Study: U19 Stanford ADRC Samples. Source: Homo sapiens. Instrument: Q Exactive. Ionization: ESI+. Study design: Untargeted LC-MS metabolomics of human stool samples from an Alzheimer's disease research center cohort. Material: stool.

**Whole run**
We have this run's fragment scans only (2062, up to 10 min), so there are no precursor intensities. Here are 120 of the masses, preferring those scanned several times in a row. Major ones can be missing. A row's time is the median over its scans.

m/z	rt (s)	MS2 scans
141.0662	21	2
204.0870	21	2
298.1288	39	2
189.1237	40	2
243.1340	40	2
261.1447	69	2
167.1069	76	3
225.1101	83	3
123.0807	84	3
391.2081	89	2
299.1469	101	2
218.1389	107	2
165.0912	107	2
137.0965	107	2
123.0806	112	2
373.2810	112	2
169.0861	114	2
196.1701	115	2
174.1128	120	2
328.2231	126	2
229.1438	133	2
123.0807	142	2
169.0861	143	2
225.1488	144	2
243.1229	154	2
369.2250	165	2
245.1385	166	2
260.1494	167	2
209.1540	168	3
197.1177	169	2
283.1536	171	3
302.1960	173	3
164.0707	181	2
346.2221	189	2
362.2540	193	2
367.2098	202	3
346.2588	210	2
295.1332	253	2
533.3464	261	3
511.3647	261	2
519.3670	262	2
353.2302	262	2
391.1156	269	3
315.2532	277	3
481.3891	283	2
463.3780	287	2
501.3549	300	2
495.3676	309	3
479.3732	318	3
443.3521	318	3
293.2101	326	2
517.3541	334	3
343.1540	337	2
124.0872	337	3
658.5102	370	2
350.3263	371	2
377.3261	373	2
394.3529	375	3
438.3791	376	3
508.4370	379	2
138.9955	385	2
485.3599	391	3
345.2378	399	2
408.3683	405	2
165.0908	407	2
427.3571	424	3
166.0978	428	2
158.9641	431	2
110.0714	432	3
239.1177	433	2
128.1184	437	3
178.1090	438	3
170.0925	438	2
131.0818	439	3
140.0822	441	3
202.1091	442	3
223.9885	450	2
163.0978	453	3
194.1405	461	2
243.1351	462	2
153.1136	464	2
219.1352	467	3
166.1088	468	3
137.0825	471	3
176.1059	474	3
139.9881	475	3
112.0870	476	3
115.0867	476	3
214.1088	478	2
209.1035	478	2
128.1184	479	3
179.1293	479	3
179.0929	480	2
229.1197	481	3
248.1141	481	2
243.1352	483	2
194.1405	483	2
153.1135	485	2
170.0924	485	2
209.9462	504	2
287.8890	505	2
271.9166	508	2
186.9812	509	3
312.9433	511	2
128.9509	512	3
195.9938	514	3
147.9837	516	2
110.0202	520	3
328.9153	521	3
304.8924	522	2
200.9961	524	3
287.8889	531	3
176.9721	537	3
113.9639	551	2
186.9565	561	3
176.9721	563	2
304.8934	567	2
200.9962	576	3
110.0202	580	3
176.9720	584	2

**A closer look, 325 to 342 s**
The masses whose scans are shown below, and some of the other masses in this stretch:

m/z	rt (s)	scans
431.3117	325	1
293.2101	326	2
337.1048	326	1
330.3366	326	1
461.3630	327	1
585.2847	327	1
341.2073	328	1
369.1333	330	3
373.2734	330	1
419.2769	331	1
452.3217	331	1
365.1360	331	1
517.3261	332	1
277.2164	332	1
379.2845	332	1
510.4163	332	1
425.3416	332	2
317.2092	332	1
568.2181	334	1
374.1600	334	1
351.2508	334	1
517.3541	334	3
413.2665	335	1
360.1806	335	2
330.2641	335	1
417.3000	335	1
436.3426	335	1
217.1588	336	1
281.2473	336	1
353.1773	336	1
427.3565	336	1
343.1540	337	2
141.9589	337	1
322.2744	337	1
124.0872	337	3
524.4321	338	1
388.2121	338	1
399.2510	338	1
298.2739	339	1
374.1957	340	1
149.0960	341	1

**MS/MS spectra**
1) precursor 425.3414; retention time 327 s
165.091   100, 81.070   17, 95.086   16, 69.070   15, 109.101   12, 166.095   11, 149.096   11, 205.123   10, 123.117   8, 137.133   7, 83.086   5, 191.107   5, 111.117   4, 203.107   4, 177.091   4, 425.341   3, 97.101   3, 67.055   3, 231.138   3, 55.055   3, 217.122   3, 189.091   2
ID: Tentatively alpha-Tocotrienol, CC(C)=CCCC(C)=CCCC(C)=CCCC1(C)CCc2c(C)c(O)c(C)c(C)c2O1 or a related isomer (C29H44O2, [M+H]+). Likely class: Prenol lipids.
Ranked candidates for C29H44O2 [M+H]+:
  alpha-Tocotrienol, CC(C)=CCCC(C)=CCCC(C)=CCCC1(C)CCc2c(C)c(O)c(C)c(C)c2O1, p=39%
  C=CC(=C(C)CCC=C(C)CCCC(C)C)C1(C)CCc2c(C)c(O)c(C)c(C)c2O1, p=3%
  not listed, p=58%
Peak assignments:
  425.341 = C29H45O2+ (precursor)
  205.123 = C13H17O2+
  191.107 = C12H15O2+
  165.091 = C10H13O2+
  149.096 = C10H13O+
  137.133 = C10H17+
  123.117 = C9H15+
  109.101 = C8H13+
  95.086 = C7H11+
  83.086 = C6H11+
  81.070 = C6H9+
  69.070 = C5H9+

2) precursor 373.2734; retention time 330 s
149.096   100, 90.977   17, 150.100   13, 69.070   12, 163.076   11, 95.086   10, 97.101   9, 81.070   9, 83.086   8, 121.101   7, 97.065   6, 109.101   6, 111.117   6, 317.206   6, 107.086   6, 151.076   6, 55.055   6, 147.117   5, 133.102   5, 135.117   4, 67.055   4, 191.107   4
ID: Tentative composition C24H37O3+.
Peak assignments:
  163.076 = C10H11O2+
  151.076 = C9H11O2+
  149.096 = C10H13O+
  147.117 = C11H15+
  135.117 = C10H15+
  133.102 = C10H13+
  121.101 = C9H13+
  111.117 = C8H15+
  109.101 = C8H13+
  107.086 = C8H11+
  97.101 = C7H13+
  97.065 = C6H9O+
  95.086 = C7H11+
  83.086 = C6H11+
  81.070 = C6H9+
  69.070 = C5H9+
  67.055 = C5H7+
  55.055 = C4H7+

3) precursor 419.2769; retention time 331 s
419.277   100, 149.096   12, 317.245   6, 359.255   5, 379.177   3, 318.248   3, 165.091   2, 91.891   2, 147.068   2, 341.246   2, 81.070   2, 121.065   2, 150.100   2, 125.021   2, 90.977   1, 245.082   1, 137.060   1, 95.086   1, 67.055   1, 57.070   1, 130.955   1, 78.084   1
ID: C23H40NaO5+; most likely C23H40O5 as [M+Na]+. No structure assigned. A better scan would help confirm this.
Peak assignments:
  419.277 = C23H40NaO5+ (precursor)
  359.255 = C21H36NaO3+ (loss of C2H4O2)
  341.246 = C21H34NaO2+ (loss of C2H6O3)
  317.245 = C19H34NaO2+
  165.091 = C10H13O2+
  149.096 = C10H13O+
  137.060 = C8H9O2+
  125.021 = C4H6NaO3+
  121.065 = C8H9O+
  95.086 = C7H11+
  81.070 = C6H9+
  67.055 = C5H7+
  57.070 = C4H9+

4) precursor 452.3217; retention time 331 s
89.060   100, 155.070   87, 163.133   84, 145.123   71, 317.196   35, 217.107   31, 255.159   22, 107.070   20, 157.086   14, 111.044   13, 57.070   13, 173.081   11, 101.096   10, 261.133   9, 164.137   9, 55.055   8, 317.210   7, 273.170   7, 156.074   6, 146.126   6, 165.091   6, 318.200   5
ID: Tentatively Bis[2-(2-butoxyethoxy)ethyl] hexandioate, CCCCOCCOCCOC(=O)CCCCC(=O)OCCOCCOCCCC (C22H42O8, [M+NH4]+).
Ranked candidates for C22H42O8 [M+NH4]+:
  Bis[2-(2-butoxyethoxy)ethyl] hexandioate, CCCCOCCOCCOC(=O)CCCCC(=O)OCCOCCOCCCC, p=70%
  bis[2-(2-butoxyethoxy)ethyl] 2-propylpropanedioate, CCCCOCCOCCOC(=O)C(CCC)C(=O)OCCOCCOCCCC, p=3%
  not listed, p=27%
Peak assignments:
  217.107 = C10H17O5+
  173.081 = C8H13O4+
  165.091 = C10H13O2+
  163.133 = C8H19O3+
  157.086 = C8H13O3+
  155.070 = C8H11O3+
  145.123 = C8H17O2+
  111.044 = C6H7O2+
  107.070 = C4H11O3+
  101.096 = C6H13O+
  89.060 = C4H9O2+
  57.070 = C4H9+
  55.055 = C4H7+

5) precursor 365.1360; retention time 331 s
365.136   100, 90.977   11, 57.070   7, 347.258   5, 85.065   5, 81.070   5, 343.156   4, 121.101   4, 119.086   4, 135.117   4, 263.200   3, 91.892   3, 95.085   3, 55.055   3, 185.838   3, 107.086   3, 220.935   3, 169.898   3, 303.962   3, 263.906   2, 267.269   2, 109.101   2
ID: Tentative composition C20H22NaO5+. A better scan would help confirm this.

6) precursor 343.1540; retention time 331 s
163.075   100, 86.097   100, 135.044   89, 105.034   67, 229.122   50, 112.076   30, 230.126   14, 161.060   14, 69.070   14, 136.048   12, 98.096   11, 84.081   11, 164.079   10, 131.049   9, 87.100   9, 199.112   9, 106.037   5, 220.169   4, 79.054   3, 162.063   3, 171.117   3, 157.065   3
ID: By mass alone: 112.076 C6H10NO+, 98.096 C6H12N+, 86.097 C5H12N+, 84.081 C5H10N+, 69.070 C5H9+. Possible markers: 86.097 (leucine or isoleucine immonium).

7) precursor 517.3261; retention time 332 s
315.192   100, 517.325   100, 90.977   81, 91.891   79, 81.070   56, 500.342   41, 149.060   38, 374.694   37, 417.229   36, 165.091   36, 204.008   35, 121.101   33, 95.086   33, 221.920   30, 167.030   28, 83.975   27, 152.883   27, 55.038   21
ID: By mass alone: 165.091 C10H13O2+, 121.101 C9H13+, 95.086 C7H11+, 81.070 C6H9+.

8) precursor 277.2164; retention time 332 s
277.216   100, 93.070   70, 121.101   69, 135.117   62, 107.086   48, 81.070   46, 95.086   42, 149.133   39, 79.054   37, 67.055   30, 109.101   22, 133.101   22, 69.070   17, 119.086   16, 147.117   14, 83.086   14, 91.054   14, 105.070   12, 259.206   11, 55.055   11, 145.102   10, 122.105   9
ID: The ion is C18H29O2+.
Peak assignments:
  277.216 = C18H29O2+ (precursor)
  259.206 = C18H27O+ (loss of H2O)
  149.133 = C11H17+
  147.117 = C11H15+
  145.102 = C11H13+
  135.117 = C10H15+
  133.101 = C10H13+
  121.101 = C9H13+
  119.086 = C9H11+
  109.101 = C8H13+
  107.086 = C8H11+
  105.070 = C8H9+
  95.086 = C7H11+
  93.070 = C7H9+
  91.054 = C7H7+
  83.086 = C6H11+
  81.070 = C6H9+
  79.054 = C6H7+
  69.070 = C5H9+
  67.055 = C5H7+
  55.055 = C4H7+

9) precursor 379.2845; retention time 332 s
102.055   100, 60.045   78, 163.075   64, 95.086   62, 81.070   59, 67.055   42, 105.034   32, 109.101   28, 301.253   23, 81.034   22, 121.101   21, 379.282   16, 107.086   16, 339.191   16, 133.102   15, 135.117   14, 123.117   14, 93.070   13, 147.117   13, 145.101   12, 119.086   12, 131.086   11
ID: Tentative composition C23H39O4+.
Peak assignments:
  379.282 = C23H39O4+ (precursor)
  301.253 = C21H33O+ (loss of C2H6O3)
  163.075 = C10H11O2+
  147.117 = C11H15+
  145.101 = C11H13+
  135.117 = C10H15+
  133.102 = C10H13+
  131.086 = C10H11+
  123.117 = C9H15+
  121.101 = C9H13+
  119.086 = C9H11+
  109.101 = C8H13+
  107.086 = C8H11+
  105.034 = C7H5O+
  95.086 = C7H11+
  93.070 = C7H9+
  81.070 = C6H9+
  81.034 = C5H5O+
  67.055 = C5H7+

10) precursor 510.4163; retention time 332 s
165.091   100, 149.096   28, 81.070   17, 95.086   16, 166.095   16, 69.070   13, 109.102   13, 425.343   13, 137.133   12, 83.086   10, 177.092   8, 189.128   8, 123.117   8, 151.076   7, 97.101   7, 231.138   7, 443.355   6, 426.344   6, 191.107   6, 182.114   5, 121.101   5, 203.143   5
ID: Tentative composition C30H56NO5+.
Peak assignments:
  425.343 = C29H45O2+
  231.138 = C15H19O2+
  203.143 = C14H19O+
  191.107 = C12H15O2+
  189.128 = C13H17O+
  177.092 = C11H13O2+
  165.091 = C10H13O2+
  151.076 = C9H11O2+
  149.096 = C10H13O+
  137.133 = C10H17+
  123.117 = C9H15+
  121.101 = C9H13+
  109.102 = C8H13+
  97.101 = C7H13+
  95.086 = C7H11+
  83.086 = C6H11+
  81.070 = C6H9+
  69.070 = C5H9+

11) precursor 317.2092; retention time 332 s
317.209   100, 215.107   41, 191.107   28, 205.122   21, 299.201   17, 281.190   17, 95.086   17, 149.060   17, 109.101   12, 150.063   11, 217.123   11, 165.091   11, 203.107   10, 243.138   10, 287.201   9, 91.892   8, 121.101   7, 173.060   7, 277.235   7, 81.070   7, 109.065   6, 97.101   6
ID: By mass alone: 165.091 C10H13O2+, 121.101 C9H13+, 109.101 C8H13+, 109.065 C7H9O+, 97.101 C7H13+, 95.086 C7H11+, 81.070 C6H9+.

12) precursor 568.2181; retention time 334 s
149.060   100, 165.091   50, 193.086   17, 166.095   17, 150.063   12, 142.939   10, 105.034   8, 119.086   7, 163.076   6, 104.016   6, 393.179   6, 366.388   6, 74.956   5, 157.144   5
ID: C30H34NO10+; most likely C30H30O10 as [M+NH4]+. No structure assigned. A better scan would help confirm this.
Ranked candidates for C30H30O10 [M+NH4]+:
  O=C(OCCOCCOC(=O)c1ccccc1C(=O)OCCOCCOC(=O)c1ccccc1)c1ccccc1 (in silico), p=15%
  not listed, p=85%
Peak assignments:
  193.086 = C11H13O3+
  165.091 = C10H13O2+
  163.076 = C10H11O2+
  149.060 = C9H9O2+
  119.086 = C9H11+
  105.034 = C7H5O+

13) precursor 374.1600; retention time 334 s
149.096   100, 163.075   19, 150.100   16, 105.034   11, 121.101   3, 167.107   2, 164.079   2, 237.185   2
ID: C20H24NO6+; most likely C20H20O6 as [M+NH4]+. No structure assigned.
Peak assignments:
  163.075 = C10H11O2+
  149.096 = C10H13O+
  105.034 = C7H5O+

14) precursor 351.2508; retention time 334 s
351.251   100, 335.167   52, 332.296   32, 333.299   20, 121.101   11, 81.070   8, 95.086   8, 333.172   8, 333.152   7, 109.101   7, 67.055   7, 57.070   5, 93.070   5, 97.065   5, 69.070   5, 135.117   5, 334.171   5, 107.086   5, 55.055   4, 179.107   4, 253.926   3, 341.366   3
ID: Tentative composition C19H36NaO4+.

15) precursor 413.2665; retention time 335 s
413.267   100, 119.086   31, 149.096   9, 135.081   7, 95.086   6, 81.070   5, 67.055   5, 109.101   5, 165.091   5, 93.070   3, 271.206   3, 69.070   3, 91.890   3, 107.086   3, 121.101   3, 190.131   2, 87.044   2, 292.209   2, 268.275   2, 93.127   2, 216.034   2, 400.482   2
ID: Tentative composition C24H38NaO4+.
Peak assignments:
  413.267 = C24H38NaO4+ (precursor)
  271.206 = C19H27O+
  165.091 = C10H13O2+
  149.096 = C10H13O+
  135.081 = C9H11O+
  121.101 = C9H13+
  119.086 = C9H11+
  109.101 = C8H13+
  107.086 = C8H11+
  95.086 = C7H11+
  93.070 = C7H9+
  87.044 = C4H7O2+
  81.070 = C6H9+
  69.070 = C5H9+
  67.055 = C5H7+

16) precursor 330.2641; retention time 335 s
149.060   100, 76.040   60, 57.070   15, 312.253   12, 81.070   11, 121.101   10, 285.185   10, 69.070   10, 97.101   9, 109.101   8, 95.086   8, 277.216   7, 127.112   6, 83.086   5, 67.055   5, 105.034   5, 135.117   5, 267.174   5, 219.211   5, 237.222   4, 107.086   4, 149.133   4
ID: C18H36NO4+; most likely C18H35NO4 as [M+H]+. No structure assigned. Likely class: Carboxylic acids and derivatives.
Ranked candidates for C18H35NO4 [M+H]+:
  3-hydroxyhexadecanoyl glycine, CCCCCCCCCCCCCC(O)CC(=O)NCC(=O)O, p=28%
  not listed, p=72%
Peak assignments:
  312.253 = C18H34NO3+ (loss of H2O)
  277.216 = C18H29O2+ (loss of 2 H2O + NH3)
  237.222 = C16H29O+ (loss of C2H7NO3)
  219.211 = C16H27+
  149.060 = C9H9O2+
  135.117 = C10H15+
  127.112 = C8H15O+
  121.101 = C9H13+
  109.101 = C8H13+
  107.086 = C8H11+
  105.034 = C7H5O+
  97.101 = C7H13+
  95.086 = C7H11+
  83.086 = C6H11+
  81.070 = C6H9+
  76.040 = C2H6NO2+
  69.070 = C5H9+
  67.055 = C5H7+
  57.070 = C4H9+

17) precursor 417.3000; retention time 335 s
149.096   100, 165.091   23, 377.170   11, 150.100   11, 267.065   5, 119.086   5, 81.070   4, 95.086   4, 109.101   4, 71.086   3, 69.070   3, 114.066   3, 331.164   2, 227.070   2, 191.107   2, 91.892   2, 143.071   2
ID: C26H41O4+; most likely C26H40O4 as [M+H]+. No structure assigned.
Peak assignments:
  165.091 = C10H13O2+
  149.096 = C10H13O+
  119.086 = C9H11+
  95.086 = C7H11+
  81.070 = C6H9+

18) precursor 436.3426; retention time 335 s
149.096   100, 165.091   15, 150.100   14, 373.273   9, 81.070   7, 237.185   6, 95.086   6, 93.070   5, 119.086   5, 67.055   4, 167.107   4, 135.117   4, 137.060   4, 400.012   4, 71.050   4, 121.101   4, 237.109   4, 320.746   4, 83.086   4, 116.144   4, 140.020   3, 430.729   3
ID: The ion is C26H46NO4+.
Peak assignments:
  373.273 = C24H37O3+
  237.185 = C15H25O2+
  167.107 = C10H15O2+
  165.091 = C10H13O2+
  149.096 = C10H13O+
  137.060 = C8H9O2+
  135.117 = C10H15+
  119.086 = C9H11+
  95.086 = C7H11+
  93.070 = C7H9+
  81.070 = C6H9+
  67.055 = C5H7+

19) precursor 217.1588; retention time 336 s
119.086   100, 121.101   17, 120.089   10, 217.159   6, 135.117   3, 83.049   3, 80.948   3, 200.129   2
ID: The ion is C15H21O+. Likely class: Prenol lipids.
Peak assignments:
  217.159 = C15H21O+ (precursor)
  121.101 = C9H13+ (loss of C6H8O)
  119.086 = C9H11+ (loss of C6H10O)

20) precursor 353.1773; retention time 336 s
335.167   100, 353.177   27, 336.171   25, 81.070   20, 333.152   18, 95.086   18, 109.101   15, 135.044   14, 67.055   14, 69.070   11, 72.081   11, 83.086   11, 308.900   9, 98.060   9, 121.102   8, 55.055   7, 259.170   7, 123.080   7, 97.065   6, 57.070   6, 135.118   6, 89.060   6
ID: Losses from the precursor: H2O to 335.167. By mass alone: 123.080 C8H11O+, 121.102 C9H13+, 109.101 C8H13+, 98.060 C5H8NO+, 97.065 C6H9O+, 95.086 C7H11+, 89.060 C4H9O2+, 83.086 C6H11+, 81.070 C6H9+, 72.081 C4H10N+, 69.070 C5H9+, 67.055 C5H7+, 57.070 C4H9+, 55.055 C4H7+.

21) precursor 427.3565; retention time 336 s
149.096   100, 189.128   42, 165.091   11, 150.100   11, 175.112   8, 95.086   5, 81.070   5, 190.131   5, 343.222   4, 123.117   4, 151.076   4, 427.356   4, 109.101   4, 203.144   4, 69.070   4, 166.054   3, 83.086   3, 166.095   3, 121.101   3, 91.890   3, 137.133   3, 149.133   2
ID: C29H47O2+; most likely C29H46O2 as [M+H]+. No structure assigned. Likely class: Prenol lipids.
Ranked candidates for C29H46O2 [M+H]+:
  CC(C)=CCCC(C)=CCCC(C)CCCC1(C)CCc2c(C)c(O)c(C)c(C)c2O1, p=14%
  CC(=CCCC1(C)CCc2c(C)cc(C)c(C)c2O1)CCC=C(C)CCCC(C)CO (in silico), p=9%
  not listed, p=77%
Peak assignments:
  427.356 = C29H47O2+ (precursor)
  189.128 = C13H17O+
  175.112 = C12H15O+
  165.091 = C10H13O2+
  149.096 = C10H13O+
  123.117 = C9H15+
  95.086 = C7H11+
  81.070 = C6H9+

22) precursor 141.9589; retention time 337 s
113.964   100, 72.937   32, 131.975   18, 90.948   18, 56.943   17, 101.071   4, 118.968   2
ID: Likely inorganic or metal-containing ion.

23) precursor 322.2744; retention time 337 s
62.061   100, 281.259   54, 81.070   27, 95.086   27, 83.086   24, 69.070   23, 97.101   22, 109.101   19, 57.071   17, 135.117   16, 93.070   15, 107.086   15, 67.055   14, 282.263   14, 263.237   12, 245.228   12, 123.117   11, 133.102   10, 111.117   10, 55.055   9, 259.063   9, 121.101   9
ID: NAE 18:3, C20H35NO2, [M+H]+; N-acylethanolamine by its class-specific fragments.
Peak assignments:
  263.237 = C18H31O+ (loss of C2H5NO)
  245.228 = C18H29+ (loss of C2H7NO2)
  135.117 = C10H15+
  133.102 = C10H13+
  123.117 = C9H15+
  121.101 = C9H13+
  111.117 = C8H15+
  109.101 = C8H13+
  107.086 = C8H11+
  97.101 = C7H13+
  95.086 = C7H11+
  93.070 = C7H9+
  83.086 = C6H11+
  81.070 = C6H9+
  69.070 = C5H9+
  67.055 = C5H7+
  62.061 = C2H8NO+
  57.071 = C4H9+
  55.055 = C4H7+

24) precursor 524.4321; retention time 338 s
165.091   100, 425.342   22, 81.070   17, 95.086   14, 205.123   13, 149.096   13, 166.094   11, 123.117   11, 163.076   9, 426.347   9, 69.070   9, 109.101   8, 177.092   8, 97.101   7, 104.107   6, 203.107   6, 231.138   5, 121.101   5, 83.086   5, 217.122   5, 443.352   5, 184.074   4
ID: C31H58NO5+; most likely C31H54O5 as [M+NH4]+. No structure assigned.
Peak assignments:
  443.352 = C29H47O3+
  425.342 = C29H45O2+
  231.138 = C15H19O2+
  217.122 = C14H17O2+
  205.123 = C13H17O2+
  203.107 = C13H15O2+
  177.092 = C11H13O2+
  165.091 = C10H13O2+
  163.076 = C10H11O2+
  149.096 = C10H13O+
  123.117 = C9H15+
  121.101 = C9H13+
  109.101 = C8H13+
  97.101 = C7H13+
  95.086 = C7H11+
  83.086 = C6H11+
  81.070 = C6H9+
  69.070 = C5H9+

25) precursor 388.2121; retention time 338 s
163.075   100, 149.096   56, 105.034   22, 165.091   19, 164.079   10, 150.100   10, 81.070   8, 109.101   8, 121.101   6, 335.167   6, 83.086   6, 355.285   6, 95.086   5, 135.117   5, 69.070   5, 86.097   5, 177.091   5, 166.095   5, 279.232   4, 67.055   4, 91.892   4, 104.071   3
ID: Tentative composition C22H30NO5+.
Peak assignments:
  177.091 = C11H13O2+
  165.091 = C10H13O2+
  163.075 = C10H11O2+
  149.096 = C10H13O+
  135.117 = C10H15+
  121.101 = C9H13+
  109.101 = C8H13+
  105.034 = C7H5O+
  95.086 = C7H11+
  86.097 = C5H12N+
  83.086 = C6H11+
  81.070 = C6H9+
  69.070 = C5H9+
  67.055 = C5H7+

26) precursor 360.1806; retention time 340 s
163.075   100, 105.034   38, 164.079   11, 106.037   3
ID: Tentatively Di(propylene glycol) dibenzoate, CC(COCC(C)OC(=O)c1ccccc1)OC(=O)c1ccccc1 (C20H22O5, [M+NH4]+). Likely class: Benzene and substituted derivatives.
Ranked candidates for C20H22O5 [M+NH4]+:
  Di(propylene glycol) dibenzoate, CC(COCC(C)OC(=O)c1ccccc1)OC(=O)c1ccccc1, p=63%
  2-(2-benzoyloxypropoxy)propyl benzoate, CC(COC(=O)c1ccccc1)OCC(C)OC(=O)c1ccccc1, p=14%
  2-(1-benzoyloxypropan-2-yloxy)propyl benzoate, CC(COC(=O)c1ccccc1)OC(C)COC(=O)c1ccccc1, p=6%
  3-(3-benzoyloxypropoxy)propyl benzoate, O=C(OCCCOCCCOC(=O)c1ccccc1)c1ccccc1, p=4%
  not listed, p=13%
Peak assignments:
  163.075 = C10H11O2+
  105.034 = C7H5O+

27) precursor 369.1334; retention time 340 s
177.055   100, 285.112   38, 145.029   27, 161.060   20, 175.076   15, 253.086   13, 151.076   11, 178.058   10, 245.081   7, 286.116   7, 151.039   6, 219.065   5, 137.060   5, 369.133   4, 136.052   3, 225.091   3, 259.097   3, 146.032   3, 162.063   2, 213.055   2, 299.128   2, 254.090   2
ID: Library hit: curcumin; C21H20O6; [M+H]+; COc1cc(C=CC(=O)CC(=O)C=Cc2ccc(O)c(OC)c2)ccc1O. Ambiguous: COc1cc(C=CC(=O)C=C(O)C=Cc2ccc(O)c(OC)c2)ccc1O fits too. Class: Phenylpropanoids and polyketides > Diarylheptanoids.
Peak assignments:
  369.133 = C21H21O6+ (precursor)
  299.128 = C18H19O4+ (loss of C3H2O2)
  285.112 = C17H17O4+ (loss of C4H4O2)
  259.097 = C15H15O4+
  253.086 = C16H13O3+
  245.081 = C14H13O4+
  219.065 = C12H11O4+
  213.055 = C13H9O3+
  177.055 = C10H9O3+
  175.076 = C11H11O2+
  161.060 = C10H9O2+
  151.076 = C9H11O2+
  151.039 = C8H7O3+
  145.029 = C9H5O2+
  137.060 = C8H9O2+

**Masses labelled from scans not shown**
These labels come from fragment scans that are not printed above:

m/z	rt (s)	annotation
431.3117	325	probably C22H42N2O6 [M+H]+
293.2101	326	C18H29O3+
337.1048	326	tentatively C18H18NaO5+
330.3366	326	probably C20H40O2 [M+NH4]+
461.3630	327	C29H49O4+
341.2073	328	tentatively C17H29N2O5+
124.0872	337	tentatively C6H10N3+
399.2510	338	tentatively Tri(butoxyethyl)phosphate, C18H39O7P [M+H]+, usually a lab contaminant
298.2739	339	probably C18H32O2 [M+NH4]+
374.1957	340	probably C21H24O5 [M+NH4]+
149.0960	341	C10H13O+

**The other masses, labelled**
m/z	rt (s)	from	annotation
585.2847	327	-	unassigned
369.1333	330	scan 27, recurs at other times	putatively curcumin or an isomer, C21H20O6 [M+H]+ (perhaps background, or a peak's tail)
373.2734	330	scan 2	tentatively C24H37O3+
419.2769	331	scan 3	probably C23H40O5 [M+Na]+
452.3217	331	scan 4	tentatively Bis[2-(2-butoxyethoxy)ethyl] hexandioate, C22H42O8 [M+NH4]+, usually a lab contaminant
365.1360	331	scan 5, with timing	probably [M+Na]+ of the molecule that gives 360.1806 (tentatively Di(propylene glycol) dibenzoate), usually a lab contaminant
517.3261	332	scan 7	unassigned
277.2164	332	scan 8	C18H29O2+
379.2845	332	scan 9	tentatively C23H39O4+
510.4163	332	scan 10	tentatively C30H56NO5+
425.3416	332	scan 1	tentatively alpha-Tocotrienol or an isomer, C29H44O2 [M+H]+
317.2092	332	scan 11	unassigned
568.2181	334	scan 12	probably C30H30O10 [M+NH4]+
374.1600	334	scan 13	probably C20H20O6 [M+NH4]+
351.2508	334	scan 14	tentatively C19H36NaO4+
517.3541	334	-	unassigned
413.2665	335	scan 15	tentatively C24H38NaO4+
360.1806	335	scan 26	tentatively Di(propylene glycol) dibenzoate, C20H22O5 [M+NH4]+, usually a lab contaminant
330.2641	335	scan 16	probably C18H35NO4 [M+H]+
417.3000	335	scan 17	probably C26H40O4 [M+H]+
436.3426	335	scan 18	C26H46NO4+
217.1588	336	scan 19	C15H21O+
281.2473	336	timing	probably [M+H]+ of the molecule that gives 298.2739 (C18H32O2)
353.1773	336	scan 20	unassigned
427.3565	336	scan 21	probably C29H46O2 [M+H]+
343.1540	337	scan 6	unassigned
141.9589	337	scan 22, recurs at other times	probably an inorganic or metal-containing ion (perhaps background, or a peak's tail)
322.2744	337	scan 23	NAE 18:3, C20H35NO2 [M+H]+
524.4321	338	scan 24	probably C31H54O5 [M+NH4]+
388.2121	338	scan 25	tentatively C22H30NO5+

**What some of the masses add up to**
- At 335 s, 2 masses probably come from one molecule, tentatively Di(propylene glycol) dibenzoate (C20H22O5), usually a lab contaminant: 360.1806 [M+NH4]+ and 365.1360 [M+Na]+.
- At 339 s, 2 masses probably come from one molecule, C18H32O2: 298.2739 [M+NH4]+ and 281.2473 [M+H]+.